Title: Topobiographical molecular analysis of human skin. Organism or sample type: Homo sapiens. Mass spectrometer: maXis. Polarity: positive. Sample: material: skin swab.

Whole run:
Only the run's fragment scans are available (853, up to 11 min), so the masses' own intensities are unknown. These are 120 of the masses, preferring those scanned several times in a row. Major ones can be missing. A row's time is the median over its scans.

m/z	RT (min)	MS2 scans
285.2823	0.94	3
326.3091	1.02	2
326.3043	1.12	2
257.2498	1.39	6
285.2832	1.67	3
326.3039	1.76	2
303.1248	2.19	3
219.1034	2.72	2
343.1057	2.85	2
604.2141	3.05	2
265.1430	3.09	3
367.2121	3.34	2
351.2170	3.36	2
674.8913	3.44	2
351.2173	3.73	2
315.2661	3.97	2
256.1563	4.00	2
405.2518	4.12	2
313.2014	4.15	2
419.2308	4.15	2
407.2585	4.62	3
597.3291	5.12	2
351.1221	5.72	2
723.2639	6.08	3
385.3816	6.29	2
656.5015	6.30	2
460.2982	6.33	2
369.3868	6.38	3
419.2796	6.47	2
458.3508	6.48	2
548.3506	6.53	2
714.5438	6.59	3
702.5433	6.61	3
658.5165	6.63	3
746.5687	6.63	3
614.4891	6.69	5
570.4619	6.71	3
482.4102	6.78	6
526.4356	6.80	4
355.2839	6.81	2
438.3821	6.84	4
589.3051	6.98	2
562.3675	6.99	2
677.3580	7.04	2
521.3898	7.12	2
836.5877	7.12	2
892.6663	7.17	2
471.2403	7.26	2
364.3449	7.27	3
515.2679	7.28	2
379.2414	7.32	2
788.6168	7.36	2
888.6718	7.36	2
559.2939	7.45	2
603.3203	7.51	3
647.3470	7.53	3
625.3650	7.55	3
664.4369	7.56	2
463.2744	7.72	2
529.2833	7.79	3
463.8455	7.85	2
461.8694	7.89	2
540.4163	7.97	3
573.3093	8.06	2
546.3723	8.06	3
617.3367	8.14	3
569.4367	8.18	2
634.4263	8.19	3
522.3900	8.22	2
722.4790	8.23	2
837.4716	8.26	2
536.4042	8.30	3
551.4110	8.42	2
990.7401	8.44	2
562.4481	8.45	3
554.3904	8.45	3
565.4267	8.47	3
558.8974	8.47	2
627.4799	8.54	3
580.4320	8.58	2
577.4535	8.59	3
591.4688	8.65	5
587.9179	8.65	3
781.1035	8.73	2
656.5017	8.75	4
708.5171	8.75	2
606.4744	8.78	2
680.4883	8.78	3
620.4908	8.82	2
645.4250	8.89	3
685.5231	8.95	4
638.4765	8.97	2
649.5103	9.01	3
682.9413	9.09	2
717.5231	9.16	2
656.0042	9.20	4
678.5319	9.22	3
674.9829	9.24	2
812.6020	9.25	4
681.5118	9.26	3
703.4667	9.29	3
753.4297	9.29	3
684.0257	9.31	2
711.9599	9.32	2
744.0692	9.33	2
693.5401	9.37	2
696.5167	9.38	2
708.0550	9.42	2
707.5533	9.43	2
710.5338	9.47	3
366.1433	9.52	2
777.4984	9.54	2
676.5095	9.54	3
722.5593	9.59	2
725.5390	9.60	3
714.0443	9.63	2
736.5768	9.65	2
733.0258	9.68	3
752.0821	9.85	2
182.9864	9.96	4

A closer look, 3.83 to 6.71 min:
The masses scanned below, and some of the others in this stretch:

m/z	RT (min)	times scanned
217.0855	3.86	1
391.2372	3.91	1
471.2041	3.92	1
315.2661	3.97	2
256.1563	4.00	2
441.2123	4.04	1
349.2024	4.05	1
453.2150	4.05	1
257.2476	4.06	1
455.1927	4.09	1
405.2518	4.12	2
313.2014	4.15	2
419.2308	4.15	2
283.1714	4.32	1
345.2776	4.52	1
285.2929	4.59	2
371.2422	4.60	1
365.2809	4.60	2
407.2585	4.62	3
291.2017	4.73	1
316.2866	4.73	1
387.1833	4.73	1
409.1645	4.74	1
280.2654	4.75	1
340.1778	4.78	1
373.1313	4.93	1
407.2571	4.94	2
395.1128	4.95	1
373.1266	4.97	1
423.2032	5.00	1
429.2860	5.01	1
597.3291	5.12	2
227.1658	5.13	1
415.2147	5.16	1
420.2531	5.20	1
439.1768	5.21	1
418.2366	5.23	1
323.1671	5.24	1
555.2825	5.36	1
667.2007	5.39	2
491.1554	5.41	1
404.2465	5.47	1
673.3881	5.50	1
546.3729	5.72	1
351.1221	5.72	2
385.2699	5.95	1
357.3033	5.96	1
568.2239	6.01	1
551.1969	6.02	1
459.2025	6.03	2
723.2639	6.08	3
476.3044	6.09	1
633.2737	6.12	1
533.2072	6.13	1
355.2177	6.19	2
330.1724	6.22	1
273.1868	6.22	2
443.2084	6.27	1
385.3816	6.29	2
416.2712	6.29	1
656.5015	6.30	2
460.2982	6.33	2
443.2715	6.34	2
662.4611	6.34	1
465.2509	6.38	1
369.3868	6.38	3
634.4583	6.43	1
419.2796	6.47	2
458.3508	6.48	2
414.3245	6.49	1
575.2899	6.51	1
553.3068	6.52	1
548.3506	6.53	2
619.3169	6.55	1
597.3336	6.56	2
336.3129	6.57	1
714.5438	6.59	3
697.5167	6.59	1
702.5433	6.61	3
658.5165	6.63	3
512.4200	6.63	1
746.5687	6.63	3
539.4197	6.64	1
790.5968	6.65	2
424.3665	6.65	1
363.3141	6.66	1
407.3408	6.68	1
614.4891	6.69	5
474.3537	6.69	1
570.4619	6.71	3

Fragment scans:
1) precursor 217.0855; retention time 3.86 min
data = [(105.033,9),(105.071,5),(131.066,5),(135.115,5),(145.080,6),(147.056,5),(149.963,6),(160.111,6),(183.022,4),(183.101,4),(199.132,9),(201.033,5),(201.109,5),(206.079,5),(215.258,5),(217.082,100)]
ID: Ion formula C11H14NaO3+; adduct and structure open. This ion alone may not settle the call.

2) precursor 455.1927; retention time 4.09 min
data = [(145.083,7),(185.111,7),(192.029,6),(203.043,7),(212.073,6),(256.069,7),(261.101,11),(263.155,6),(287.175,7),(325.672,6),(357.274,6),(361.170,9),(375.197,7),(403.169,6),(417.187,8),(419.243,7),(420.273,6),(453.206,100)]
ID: Best ion formula, uncertain: C20H32NaO10+. This ion alone may not settle the call. Much of the strong signal is not assigned to this ion.

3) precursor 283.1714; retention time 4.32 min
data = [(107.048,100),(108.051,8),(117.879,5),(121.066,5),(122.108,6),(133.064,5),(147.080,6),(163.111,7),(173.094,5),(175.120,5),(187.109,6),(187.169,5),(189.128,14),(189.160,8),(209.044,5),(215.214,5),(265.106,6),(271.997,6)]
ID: Best ion formula, uncertain: C19H23O2+.
Assigned peaks: 107.048 C7H7O+ | 121.066 C8H9O+ | 133.064 C9H9O+ | 147.080 C10H11O+ | 163.111 C11H15O+ | 173.094 C12H13O+ | 187.109 C13H15O+ | 189.128 C13H17O+

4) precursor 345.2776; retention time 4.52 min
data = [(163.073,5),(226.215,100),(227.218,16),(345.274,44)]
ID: [M+H]+ of C18H36N2O4; a weak lead is CCCCCCCCCCCC(=O)NCCN(CCO)CC(=O)O or something close to it. Class: Carboxylic acids and derivatives.
Assigned peaks: 163.073 C10H11O2+ | 226.215 C14H28NO+ | 345.274 precursor

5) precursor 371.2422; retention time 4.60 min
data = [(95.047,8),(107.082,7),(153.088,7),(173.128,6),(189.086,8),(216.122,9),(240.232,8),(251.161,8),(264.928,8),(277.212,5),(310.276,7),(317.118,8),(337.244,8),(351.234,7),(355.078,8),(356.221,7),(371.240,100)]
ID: Best ion formula, uncertain: C18H36NaO6+. This ion alone may not settle the call.

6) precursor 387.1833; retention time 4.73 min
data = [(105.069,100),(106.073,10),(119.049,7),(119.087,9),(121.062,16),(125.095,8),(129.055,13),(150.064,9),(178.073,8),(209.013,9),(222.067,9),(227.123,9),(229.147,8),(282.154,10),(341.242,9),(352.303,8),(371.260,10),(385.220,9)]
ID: Best ion formula, uncertain: C22H27O6+.
Assigned peaks: 105.069 C8H9+ | 119.049 C8H7O+ | 119.087 C9H11+ | 121.062 C8H9O+ | 125.095 C8H13O+ | 129.055 C6H9O3+
Chance of each structure for C22H26O6 [M+H]+: Cc1ccc(C2OC3COC(c4ccc(C)cc4)OC3C(C(O)CO)O2)cc1, p=0.38 | Cc1cccc(C2OC3COC(c4cccc(C)c4)OC3C(C(O)CO)O2)c1, p=0.10 | Cc1ccc(C2OC3COC(c4ccccc4C)OC3C(C(O)CO)O2)cc1, p=0.06 | something else, p=0.46

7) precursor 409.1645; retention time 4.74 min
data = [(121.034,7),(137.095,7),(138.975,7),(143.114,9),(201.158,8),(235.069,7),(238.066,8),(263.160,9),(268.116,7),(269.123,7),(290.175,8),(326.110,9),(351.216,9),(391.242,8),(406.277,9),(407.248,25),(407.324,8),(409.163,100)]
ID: Best ion formula, uncertain: C22H26NaO6+. This ion alone may not settle the call.

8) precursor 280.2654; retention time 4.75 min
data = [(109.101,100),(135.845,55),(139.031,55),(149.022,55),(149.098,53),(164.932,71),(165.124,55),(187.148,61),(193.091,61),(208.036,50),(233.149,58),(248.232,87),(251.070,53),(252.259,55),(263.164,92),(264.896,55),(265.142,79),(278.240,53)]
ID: Best ion formula, uncertain: C18H34NO+. This scan alone may not settle the call.

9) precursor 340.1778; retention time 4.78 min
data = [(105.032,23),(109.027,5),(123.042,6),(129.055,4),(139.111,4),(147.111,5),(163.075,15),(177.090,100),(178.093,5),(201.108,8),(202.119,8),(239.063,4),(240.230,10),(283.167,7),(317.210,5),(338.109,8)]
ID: Ion C17H26NO6+, likely [M+NH4]+ of C17H22O6; structure open.
Assigned peaks: 105.032 C7H5O+ | 109.027 C6H5O2+ | 123.042 C7H7O2+ | 129.055 C6H9O3+ | 139.111 C9H15O+ | 163.075 C10H11O2+ | 177.090 C11H13O2+

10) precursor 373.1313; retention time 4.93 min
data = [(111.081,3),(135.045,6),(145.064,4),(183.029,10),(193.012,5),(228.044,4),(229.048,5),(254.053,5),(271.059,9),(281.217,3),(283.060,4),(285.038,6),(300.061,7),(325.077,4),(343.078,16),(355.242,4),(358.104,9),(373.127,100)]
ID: [M+H]+ of C20H20O7; probably Tangeritin, COc1ccc(-c2cc(=O)c3c(OC)c(OC)c(OC)c(OC)c3o2)cc1 or a near isomer.
Assigned peaks: 111.081 C7H11O+ | 135.045 C8H7O2+ | 145.064 C10H9O+ | 183.029 C8H7O5+ | 193.012 C9H5O5+ | 229.048 C13H9O4+ | 271.059 C15H11O5+ | 283.060 C16H11O5+ | 285.038 C15H9O6+ | 343.078 C18H15O7+ | 373.127 precursor
Chance of each structure for C20H20O7 [M+H]+: Tangeritin, COc1ccc(-c2cc(=O)c3c(OC)c(OC)c(OC)c(OC)c3o2)cc1, p=0.25 | 5,6,7,8-tetramethoxy-2-(3-methoxyphenyl)chromen-4-one, COc1cccc(-c2cc(=O)c3c(OC)c(OC)c(OC)c(OC)c3o2)c1, p=0.08 | something else, p=0.67

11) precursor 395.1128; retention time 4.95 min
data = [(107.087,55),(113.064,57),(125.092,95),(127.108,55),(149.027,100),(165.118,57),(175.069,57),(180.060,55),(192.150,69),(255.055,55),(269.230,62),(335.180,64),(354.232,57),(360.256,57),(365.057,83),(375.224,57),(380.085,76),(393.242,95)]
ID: Appears at about the same time as scan 10, and the two masses fit one molecule, C20H20O7, as [M+H]+ there and [M+Na]+ here. That would make the ion C20H20NaO7+.

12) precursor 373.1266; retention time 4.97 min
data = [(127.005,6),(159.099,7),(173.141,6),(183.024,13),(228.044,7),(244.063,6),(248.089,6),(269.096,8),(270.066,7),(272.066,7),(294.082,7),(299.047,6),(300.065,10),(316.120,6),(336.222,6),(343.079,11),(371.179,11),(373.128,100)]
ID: Best ion formula, uncertain: C20H21O7+. This scan alone may not settle the call.

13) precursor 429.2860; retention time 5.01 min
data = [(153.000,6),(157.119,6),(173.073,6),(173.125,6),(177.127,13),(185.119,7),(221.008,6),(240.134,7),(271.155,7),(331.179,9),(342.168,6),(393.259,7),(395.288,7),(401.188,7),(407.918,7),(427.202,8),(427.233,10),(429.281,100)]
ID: Best ion formula, uncertain: C21H42NaO7+. This ion alone may not settle the call.

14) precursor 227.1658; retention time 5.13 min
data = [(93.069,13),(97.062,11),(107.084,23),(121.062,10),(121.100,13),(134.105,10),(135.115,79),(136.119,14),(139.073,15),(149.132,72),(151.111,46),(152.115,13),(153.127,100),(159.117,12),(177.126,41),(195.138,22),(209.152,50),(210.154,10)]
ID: [M+H]+ of C13H22O3; a weak lead is Methyl dihydrojasmonate, CCCCCC1C(=O)CCC1CC(=O)OC or something close to it.
Assigned peaks: 93.069 C7H9+ | 97.062 C6H9O+ | 107.084 C8H11+ | 121.100 C9H13+ | 135.115 C10H15+ | 139.073 C8H11O2+ | 149.132 C11H17+ | 151.111 C10H15O+ | 153.127 C10H17O+ | 159.117 C12H15+ | 177.126 C12H17O+ | 195.138 C12H19O2+ | 209.152 C13H21O2+
Chance of each structure for C13H22O3 [M+H]+: Methyl dihydrojasmonate, CCCCCC1C(=O)CCC1CC(=O)OC, p=0.12 | something else, p=0.88

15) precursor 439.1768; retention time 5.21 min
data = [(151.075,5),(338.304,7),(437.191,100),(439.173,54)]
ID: Best ion formula, uncertain: C23H28NaO7+. This ion alone may not settle the call. Much of the strong signal is not assigned to this ion.

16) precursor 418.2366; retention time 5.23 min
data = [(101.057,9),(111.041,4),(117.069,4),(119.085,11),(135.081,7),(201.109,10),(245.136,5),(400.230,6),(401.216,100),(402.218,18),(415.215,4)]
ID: [M+NH4]+ of C20H32O8; best candidate, uncertain: (AA-BD)2 cylic, O=C1CCCCC(=O)OCCCCOC(=O)CCCCC(=O)OCCCCO1.
Assigned peaks: 101.057 C5H9O2+ | 117.069 C9H9+ | 119.085 C9H11+ | 135.081 C9H11O+ | 201.109 C10H17O4+ | 245.136 C12H21O5+ | 400.230 C20H34NO7+ | 401.216 C20H33O8+
Chance of each structure for C20H32O8 [M+NH4]+: (AA-BD)2 cylic, O=C1CCCCC(=O)OCCCCOC(=O)CCCCC(=O)OCCCCO1, p=0.54 | something else, p=0.46

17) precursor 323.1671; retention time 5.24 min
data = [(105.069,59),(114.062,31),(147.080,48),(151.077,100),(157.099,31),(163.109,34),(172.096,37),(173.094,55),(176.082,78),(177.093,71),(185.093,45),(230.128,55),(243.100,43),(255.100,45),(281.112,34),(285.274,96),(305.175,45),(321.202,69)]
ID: Best ion formula, uncertain: C21H23O3+. This scan alone may not settle the call.

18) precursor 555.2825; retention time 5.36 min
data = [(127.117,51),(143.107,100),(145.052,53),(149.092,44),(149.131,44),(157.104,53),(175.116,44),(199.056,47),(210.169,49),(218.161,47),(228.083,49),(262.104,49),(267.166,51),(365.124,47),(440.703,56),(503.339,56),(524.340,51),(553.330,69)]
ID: Best ion formula, uncertain: C26H44NaO11+. This ion alone may not settle the call.

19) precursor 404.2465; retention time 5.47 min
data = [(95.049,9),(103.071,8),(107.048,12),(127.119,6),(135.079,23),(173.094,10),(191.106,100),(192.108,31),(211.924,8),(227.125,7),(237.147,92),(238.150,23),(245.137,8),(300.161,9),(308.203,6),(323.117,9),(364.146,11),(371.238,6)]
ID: Best ion formula, uncertain: C23H34NO5+. This scan alone may not settle the call.
Assigned peaks: 95.049 C6H7O+ | 107.048 C7H7O+ | 135.079 C9H11O+ | 173.094 C12H13O+ | 191.106 C12H15O2+ | 227.125 C12H19O4+ | 237.147 C14H21O3+ | 245.137 C12H21O5+ | 300.161 C18H22NO3+ | 308.203 C21H26NO+

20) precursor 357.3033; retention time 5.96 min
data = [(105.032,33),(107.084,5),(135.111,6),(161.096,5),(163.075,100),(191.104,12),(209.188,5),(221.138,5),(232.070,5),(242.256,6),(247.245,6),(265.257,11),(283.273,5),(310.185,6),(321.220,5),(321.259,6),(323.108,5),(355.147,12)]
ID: Best ion formula, uncertain: C21H41O4+. This scan alone may not settle the call.

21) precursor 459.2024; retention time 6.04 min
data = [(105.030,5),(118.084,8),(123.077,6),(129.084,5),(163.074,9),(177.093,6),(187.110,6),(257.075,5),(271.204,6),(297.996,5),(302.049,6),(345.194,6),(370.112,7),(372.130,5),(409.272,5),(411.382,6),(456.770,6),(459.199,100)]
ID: Best ion formula, uncertain: C23H32NaO8+. This ion alone may not settle the call.

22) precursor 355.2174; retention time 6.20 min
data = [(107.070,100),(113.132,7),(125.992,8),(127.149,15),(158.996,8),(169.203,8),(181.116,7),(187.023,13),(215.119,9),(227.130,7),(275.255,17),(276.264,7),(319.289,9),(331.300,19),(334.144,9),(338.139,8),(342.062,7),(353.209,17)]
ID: [M+H]+ of C16H34O6S; a weak lead is 2-(2-dodecoxyethoxy)ethyl hydrogen sulfate, CCCCCCCCCCCCOCCOCCOS(=O)(=O)O or something close to it. This scan alone may not settle the call.
Assigned peaks: 107.070 C4H11O3+ | 113.132 C8H17+ | 127.149 C9H19+ | 158.996 C2H7O6S+ | 275.255 C16H35O3+

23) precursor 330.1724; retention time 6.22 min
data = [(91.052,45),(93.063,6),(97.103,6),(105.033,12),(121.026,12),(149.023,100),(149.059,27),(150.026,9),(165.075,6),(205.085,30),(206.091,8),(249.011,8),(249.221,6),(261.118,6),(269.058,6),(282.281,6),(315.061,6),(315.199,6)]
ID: Best ion formula, uncertain: C19H24NO4+. This ion alone may not settle the call.
Assigned peaks: 91.052 C7H7+ | 105.033 C7H5O+ | 121.026 C7H5O2+ | 149.023 C8H5O3+ | 149.059 C9H9O2+ | 205.085 C12H13O3+

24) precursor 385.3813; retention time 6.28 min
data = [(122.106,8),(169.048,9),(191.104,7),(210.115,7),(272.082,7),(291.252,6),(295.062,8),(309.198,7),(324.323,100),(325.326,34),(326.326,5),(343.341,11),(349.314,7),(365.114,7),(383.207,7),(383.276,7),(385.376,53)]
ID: Best ion formula, uncertain: C23H49N2O2+. This scan alone may not settle the call.
Assigned peaks: 324.323 C21H42NO+ | 385.376 precursor
Chance of each structure for C23H48N2O2 [M+H]+: N,N-dimethyl-3-(octadecanoylamino)propan-1-amine oxide, CCCCCCCCCCCCCCCCCC(=O)NCCC[N+](C)(C)[O-], p=0.31 | something else, p=0.69

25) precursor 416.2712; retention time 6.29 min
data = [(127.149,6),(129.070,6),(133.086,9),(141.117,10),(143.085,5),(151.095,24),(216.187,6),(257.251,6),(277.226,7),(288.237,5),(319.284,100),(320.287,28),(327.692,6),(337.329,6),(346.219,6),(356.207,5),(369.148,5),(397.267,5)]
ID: [M+NH4]+ of C18H38O7S; probably 2-[2-(2-dodecoxyethoxy)ethoxy]ethyl hydrogen sulfate, CCCCCCCCCCCCOCCOCCOCCOS(=O)(=O)O or a near isomer.
Assigned peaks: 127.149 C9H19+ | 129.070 C10H9+ | 133.086 C6H13O3+ | 143.085 C11H11+ | 151.095 C6H15O4+ | 288.237 C16H34NOS+ | 319.284 C18H39O4+ | 356.207 C15H34NO6S+

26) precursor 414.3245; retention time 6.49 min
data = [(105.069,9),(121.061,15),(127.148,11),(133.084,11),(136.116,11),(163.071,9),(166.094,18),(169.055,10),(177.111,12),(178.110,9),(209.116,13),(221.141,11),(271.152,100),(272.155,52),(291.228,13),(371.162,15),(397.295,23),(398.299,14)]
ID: Ion C23H44NO5+, likely [M+NH4]+ of C23H40O5; structure open.
Assigned peaks: 105.069 C8H9+ | 127.148 C9H19+ | 209.116 C12H17O3+ | 271.152 C14H23O5+ | 397.295 C23H41O5+
Chance of each structure for C23H40O5 [M+NH4]+: CCCCCCC(C)(C)c1ccc(OCCOCCOCCOCCO)cc1, p=0.49 | nonoxynol 4, CCCCCCCCCc1ccc(OCCOCCOCCOCCO)cc1, p=0.11 | something else, p=0.40

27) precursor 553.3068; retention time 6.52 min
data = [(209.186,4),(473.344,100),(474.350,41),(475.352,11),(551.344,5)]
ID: [M+Na]+ of C24H50O10S; a weak lead is CCCCCCCCCCCCOCCOCCOCCOCCOCCOCCOS(=O)(=O)O or something close to it. This scan alone may not settle the call.
Assigned peaks: 209.186 C12H26NaO+ | 473.344 C24H50NaO7+

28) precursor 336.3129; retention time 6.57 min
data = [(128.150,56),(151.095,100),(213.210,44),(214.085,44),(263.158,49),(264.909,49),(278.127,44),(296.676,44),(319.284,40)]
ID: Ion formula C18H42NO4+; adduct and structure open. This scan alone may not settle the call. Much of the strong signal is not assigned to this ion.

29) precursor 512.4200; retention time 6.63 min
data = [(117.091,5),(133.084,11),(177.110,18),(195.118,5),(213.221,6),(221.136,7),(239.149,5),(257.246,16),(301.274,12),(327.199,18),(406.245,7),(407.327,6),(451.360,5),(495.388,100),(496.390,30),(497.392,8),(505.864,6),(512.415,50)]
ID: Ion C26H58NO8+, likely [M+NH4]+ of C26H54O8; structure open. This scan alone may not settle the call.
Assigned peaks: 117.091 C6H13O2+ | 133.084 C6H13O3+ | 177.110 C8H17O4+ | 195.118 C15H15+ | 213.221 C14H29O+ | 221.136 C10H21O5+ | 239.149 C10H23O6+ | 257.246 C16H33O2+ | 327.199 C14H31O8+ | 451.360 C24H51O7+ | 495.388 C26H55O8+ | 512.415 precursor
Chance of each structure for C26H54O8 [M+NH4]+: Dodecylheptaglycol, CCCCCCCCCCCCOCCOCCOCCOCCOCCOCCOCCO, p=0.42 | something else, p=0.58

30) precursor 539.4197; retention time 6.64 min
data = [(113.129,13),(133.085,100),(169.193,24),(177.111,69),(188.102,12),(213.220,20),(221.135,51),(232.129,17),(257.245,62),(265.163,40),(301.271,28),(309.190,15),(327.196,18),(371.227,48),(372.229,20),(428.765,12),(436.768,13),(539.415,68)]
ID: Ion C28H59O9+, likely [M+H]+ of C28H58O9; structure open.
Assigned peaks: 133.085 C6H13O3+ | 169.193 C12H25+ | 177.111 C8H17O4+ | 213.220 C14H29O+ | 221.135 C10H21O5+ | 257.245 C16H33O2+ | 265.163 C12H25O6+ | 301.271 C18H37O3+ | 309.190 C14H29O7+ | 327.196 C14H31O8+ | 371.227 C16H35O9+ | 539.415 precursor
Chance of each structure for C28H58O9 [M+H]+: Octaethylene glycol monododecyl ether, CCCCCCCCCCCCOCCOCCOCCOCCOCCOCCOCCOCCO, p=0.49 | something else, p=0.51

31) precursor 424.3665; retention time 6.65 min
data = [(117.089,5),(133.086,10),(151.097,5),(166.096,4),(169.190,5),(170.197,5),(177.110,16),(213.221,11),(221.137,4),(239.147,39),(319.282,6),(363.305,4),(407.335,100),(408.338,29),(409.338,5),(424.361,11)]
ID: [M+NH4]+ of C22H46O6; a weak lead is Laureth-5, CCCCCCCCCCCCOCCOCCOCCOCCOCCO or something close to it.
Assigned peaks: 117.089 C6H13O2+ | 213.221 C14H29O+ | 239.147 C10H23O6+ | 319.282 C18H39O4+ | 363.305 C20H43O5+ | 407.335 C22H47O6+ | 424.361 precursor

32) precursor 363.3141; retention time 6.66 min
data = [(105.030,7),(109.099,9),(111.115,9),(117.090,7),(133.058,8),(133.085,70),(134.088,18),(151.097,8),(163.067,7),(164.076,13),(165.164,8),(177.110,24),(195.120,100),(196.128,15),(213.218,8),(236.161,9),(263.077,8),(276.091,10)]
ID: [M+H]+ of C20H42O5; a weak lead is 3,6,9,12-Tetraoxatetracosan-1-ol, CCCCCCCCCCCCOCCOCCOCCOCCO or something close to it. Class: Organooxygen compounds.
Assigned peaks: 109.099 C8H13+ | 111.115 C8H15+ | 117.090 C6H13O2+ | 151.097 C6H15O4+ | 165.164 C12H21+ | 195.120 C8H19O5+ | 213.218 C14H29O+

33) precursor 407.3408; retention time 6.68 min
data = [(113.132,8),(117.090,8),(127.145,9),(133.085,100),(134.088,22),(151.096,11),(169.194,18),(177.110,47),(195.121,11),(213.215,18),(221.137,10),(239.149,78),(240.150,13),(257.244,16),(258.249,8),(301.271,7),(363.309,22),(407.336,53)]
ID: Comes out with scan 31, and together they fit one molecule, C22H46O6, as [M+NH4]+ there and [M+H]+ here. [M+H]+ of C22H46O6; a weak lead is Laureth-5, CCCCCCCCCCCCOCCOCCOCCOCCOCCO or something close to it. Class: Organooxygen compounds.
Assigned peaks: 113.132 C8H17+ | 117.090 C6H13O2+ | 151.096 C6H15O4+ | 169.194 C12H25+ | 195.121 C8H19O5+ | 239.149 C10H23O6+ | 257.244 C16H33O2+ | 301.271 C18H37O3+ | 363.309 C20H43O5+ | 407.336 precursor

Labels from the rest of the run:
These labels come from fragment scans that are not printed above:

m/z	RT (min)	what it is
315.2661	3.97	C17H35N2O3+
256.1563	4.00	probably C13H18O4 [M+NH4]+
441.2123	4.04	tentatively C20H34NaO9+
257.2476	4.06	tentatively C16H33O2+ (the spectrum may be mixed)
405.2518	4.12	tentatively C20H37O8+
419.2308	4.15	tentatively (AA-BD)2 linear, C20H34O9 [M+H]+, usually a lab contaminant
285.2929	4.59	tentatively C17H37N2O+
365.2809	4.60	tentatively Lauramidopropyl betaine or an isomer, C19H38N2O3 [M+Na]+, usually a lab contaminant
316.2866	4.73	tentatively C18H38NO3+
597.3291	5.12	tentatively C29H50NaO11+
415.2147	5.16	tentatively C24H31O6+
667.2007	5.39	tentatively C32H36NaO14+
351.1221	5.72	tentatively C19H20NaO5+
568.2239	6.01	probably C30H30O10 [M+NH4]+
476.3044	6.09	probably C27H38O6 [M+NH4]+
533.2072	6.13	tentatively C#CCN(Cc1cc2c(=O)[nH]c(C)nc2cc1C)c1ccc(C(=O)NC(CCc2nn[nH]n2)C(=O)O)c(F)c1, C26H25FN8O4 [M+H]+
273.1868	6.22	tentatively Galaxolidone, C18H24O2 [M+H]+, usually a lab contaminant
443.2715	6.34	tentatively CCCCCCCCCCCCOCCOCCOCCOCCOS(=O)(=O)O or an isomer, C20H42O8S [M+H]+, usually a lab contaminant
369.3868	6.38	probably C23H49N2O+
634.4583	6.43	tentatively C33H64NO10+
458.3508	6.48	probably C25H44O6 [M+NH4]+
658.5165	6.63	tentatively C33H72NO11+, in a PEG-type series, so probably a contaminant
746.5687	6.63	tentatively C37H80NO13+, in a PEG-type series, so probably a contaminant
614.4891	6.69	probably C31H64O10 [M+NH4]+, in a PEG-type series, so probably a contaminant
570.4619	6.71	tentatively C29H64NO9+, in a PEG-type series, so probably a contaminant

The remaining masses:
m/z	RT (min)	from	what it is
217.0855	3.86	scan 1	probably C11H14NaO3+
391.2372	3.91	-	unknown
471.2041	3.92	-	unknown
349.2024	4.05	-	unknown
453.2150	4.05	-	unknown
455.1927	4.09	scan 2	tentatively C20H32NaO10+ (the spectrum may be mixed)
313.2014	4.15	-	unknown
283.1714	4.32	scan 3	tentatively C19H23O2+
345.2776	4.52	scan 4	tentatively CCCCCCCCCCCC(=O)NCCN(CCO)CC(=O)O or an isomer, C18H36N2O4 [M+H]+, usually a lab contaminant
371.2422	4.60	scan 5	tentatively C18H36NaO6+
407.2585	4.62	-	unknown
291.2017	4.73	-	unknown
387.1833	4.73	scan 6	tentatively C22H27O6+
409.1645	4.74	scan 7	tentatively C22H26NaO6+
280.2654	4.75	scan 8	tentatively C18H34NO+
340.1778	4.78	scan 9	probably C17H22O6 [M+NH4]+
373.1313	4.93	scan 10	likely Tangeritin or an isomer, C20H20O7 [M+H]+
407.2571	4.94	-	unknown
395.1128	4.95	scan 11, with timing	probably [M+Na]+ of the molecule that gives 373.1313 (likely Tangeritin or an isomer)
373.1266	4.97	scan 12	tentatively C20H21O7+
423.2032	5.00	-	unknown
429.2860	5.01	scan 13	tentatively C21H42NaO7+
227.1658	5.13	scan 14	tentatively Methyl dihydrojasmonate or an isomer, C13H22O3 [M+H]+
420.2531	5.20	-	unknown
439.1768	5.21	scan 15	tentatively C23H28NaO7+ (the spectrum may be mixed)
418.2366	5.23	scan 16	tentatively (AA-BD)2 cylic, C20H32O8 [M+NH4]+, usually a lab contaminant
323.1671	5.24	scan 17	tentatively C21H23O3+
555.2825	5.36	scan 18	tentatively C26H44NaO11+
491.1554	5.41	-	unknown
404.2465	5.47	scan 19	tentatively C23H34NO5+
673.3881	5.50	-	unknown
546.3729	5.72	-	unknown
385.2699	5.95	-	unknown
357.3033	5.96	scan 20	tentatively C21H41O4+
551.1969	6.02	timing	probably [M+H]+ of the molecule that gives 568.2239 (C30H30O10)
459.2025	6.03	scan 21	tentatively C23H32NaO8+
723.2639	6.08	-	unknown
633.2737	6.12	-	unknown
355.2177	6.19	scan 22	tentatively 2-(2-dodecoxyethoxy)ethyl hydrogen sulfate or an isomer, C16H34O6S [M+H]+, usually a lab contaminant
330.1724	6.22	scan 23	tentatively C19H24NO4+
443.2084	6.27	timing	probably [M+2Na-H]+ of the molecule that gives 416.2712 (C18H38O7S), usually a lab contaminant
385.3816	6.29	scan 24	tentatively C23H49N2O2+
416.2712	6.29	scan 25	likely 2-[2-(2-dodecoxyethoxy)ethoxy]ethyl hydrogen sulfate or an isomer, C18H38O7S [M+NH4]+, usually a lab contaminant
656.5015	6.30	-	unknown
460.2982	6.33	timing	probably [M+NH4]+ of the molecule that gives 443.2715 (tentatively CCCCCCCCCCCCOCCOCCOCCOCCOS(=O)(=O)O or an isomer), usually a lab contaminant
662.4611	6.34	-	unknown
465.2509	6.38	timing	probably [M+Na]+ of the molecule that gives 443.2715 (tentatively CCCCCCCCCCCCOCCOCCOCCOCCOS(=O)(=O)O or an isomer), usually a lab contaminant
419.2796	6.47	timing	probably [M+Na]+ of the molecule that gives 414.3245 (C23H40O5)
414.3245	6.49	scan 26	probably C23H40O5 [M+NH4]+
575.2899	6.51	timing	probably [M+2Na-H]+ of the molecule that gives 553.3068 (tentatively CCCCCCCCCCCCOCCOCCOCCOCCOCCOCCOS(=O)(=O)O or an isomer), usually a lab contaminant
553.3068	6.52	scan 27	tentatively CCCCCCCCCCCCOCCOCCOCCOCCOCCOCCOS(=O)(=O)O or an isomer, C24H50O10S [M+Na]+, usually a lab contaminant
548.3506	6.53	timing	probably [M+NH4]+ of the molecule that gives 553.3068 (tentatively CCCCCCCCCCCCOCCOCCOCCOCCOCCOCCOS(=O)(=O)O or an isomer), usually a lab contaminant
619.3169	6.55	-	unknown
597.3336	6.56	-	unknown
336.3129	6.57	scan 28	probably C18H42NO4+ (the spectrum may be mixed)
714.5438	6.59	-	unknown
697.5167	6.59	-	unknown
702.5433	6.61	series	likely an ethoxylated polymer, in a series 44.026 Da apart in neutral mass
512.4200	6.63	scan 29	probably C26H54O8 [M+NH4]+
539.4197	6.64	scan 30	probably C28H58O9 [M+H]+
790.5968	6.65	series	likely an ethoxylated polymer, in a series 44.026 Da apart in neutral mass
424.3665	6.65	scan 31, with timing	probably [M+NH4]+ of the molecule that gives 407.3408 (tentatively Laureth-5 or an isomer), usually a lab contaminant
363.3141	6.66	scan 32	tentatively 3,6,9,12-Tetraoxatetracosan-1-ol or an isomer, C20H42O5 [M+H]+, usually a lab contaminant
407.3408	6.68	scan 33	tentatively Laureth-5 or an isomer, C22H46O6 [M+H]+, usually a lab contaminant
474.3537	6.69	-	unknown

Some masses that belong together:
- At 4.93 min, 2 masses probably come from one molecule, likely Tangeritin or an isomer (C20H20O7): 373.1313 [M+H]+ and 395.1128 [M+Na]+.
- At 6.01 min, 2 masses probably come from one molecule, C30H30O10: 568.2239 [M+NH4]+ and 551.1969 [M+H]+.
- At 6.29 min, 2 masses probably come from one molecule, likely 2-[2-(2-dodecoxyethoxy)ethoxy]ethyl hydrogen sulfate or an isomer (C18H38O7S), usually a lab contaminant: 416.2712 [M+NH4]+ and 443.2084 [M+2Na-H]+.
- At 6.34 min, 3 masses probably come from one molecule, tentatively CCCCCCCCCCCCOCCOCCOCCOCCOS(=O)(=O)O or an isomer (C20H42O8S), usually a lab contaminant: 443.2715 [M+H]+, 465.2509 [M+Na]+ and 460.2982 [M+NH4]+.
- At 6.49 min, 2 masses probably come from one molecule, C23H40O5: 414.3245 [M+NH4]+ and 419.2796 [M+Na]+.
- At 6.52 min, 3 masses probably come from one molecule, tentatively CCCCCCCCCCCCOCCOCCOCCOCCOCCOCCOS(=O)(=O)O or an isomer (C24H50O10S), usually a lab contaminant: 553.3068 [M+Na]+, 548.3506 [M+NH4]+ and 575.2899 [M+2Na-H]+.
- At 6.68 min, 2 masses probably come from one molecule, tentatively Laureth-5 or an isomer (C22H46O6), usually a lab contaminant: 407.3408 [M+H]+ and 424.3665 [M+NH4]+.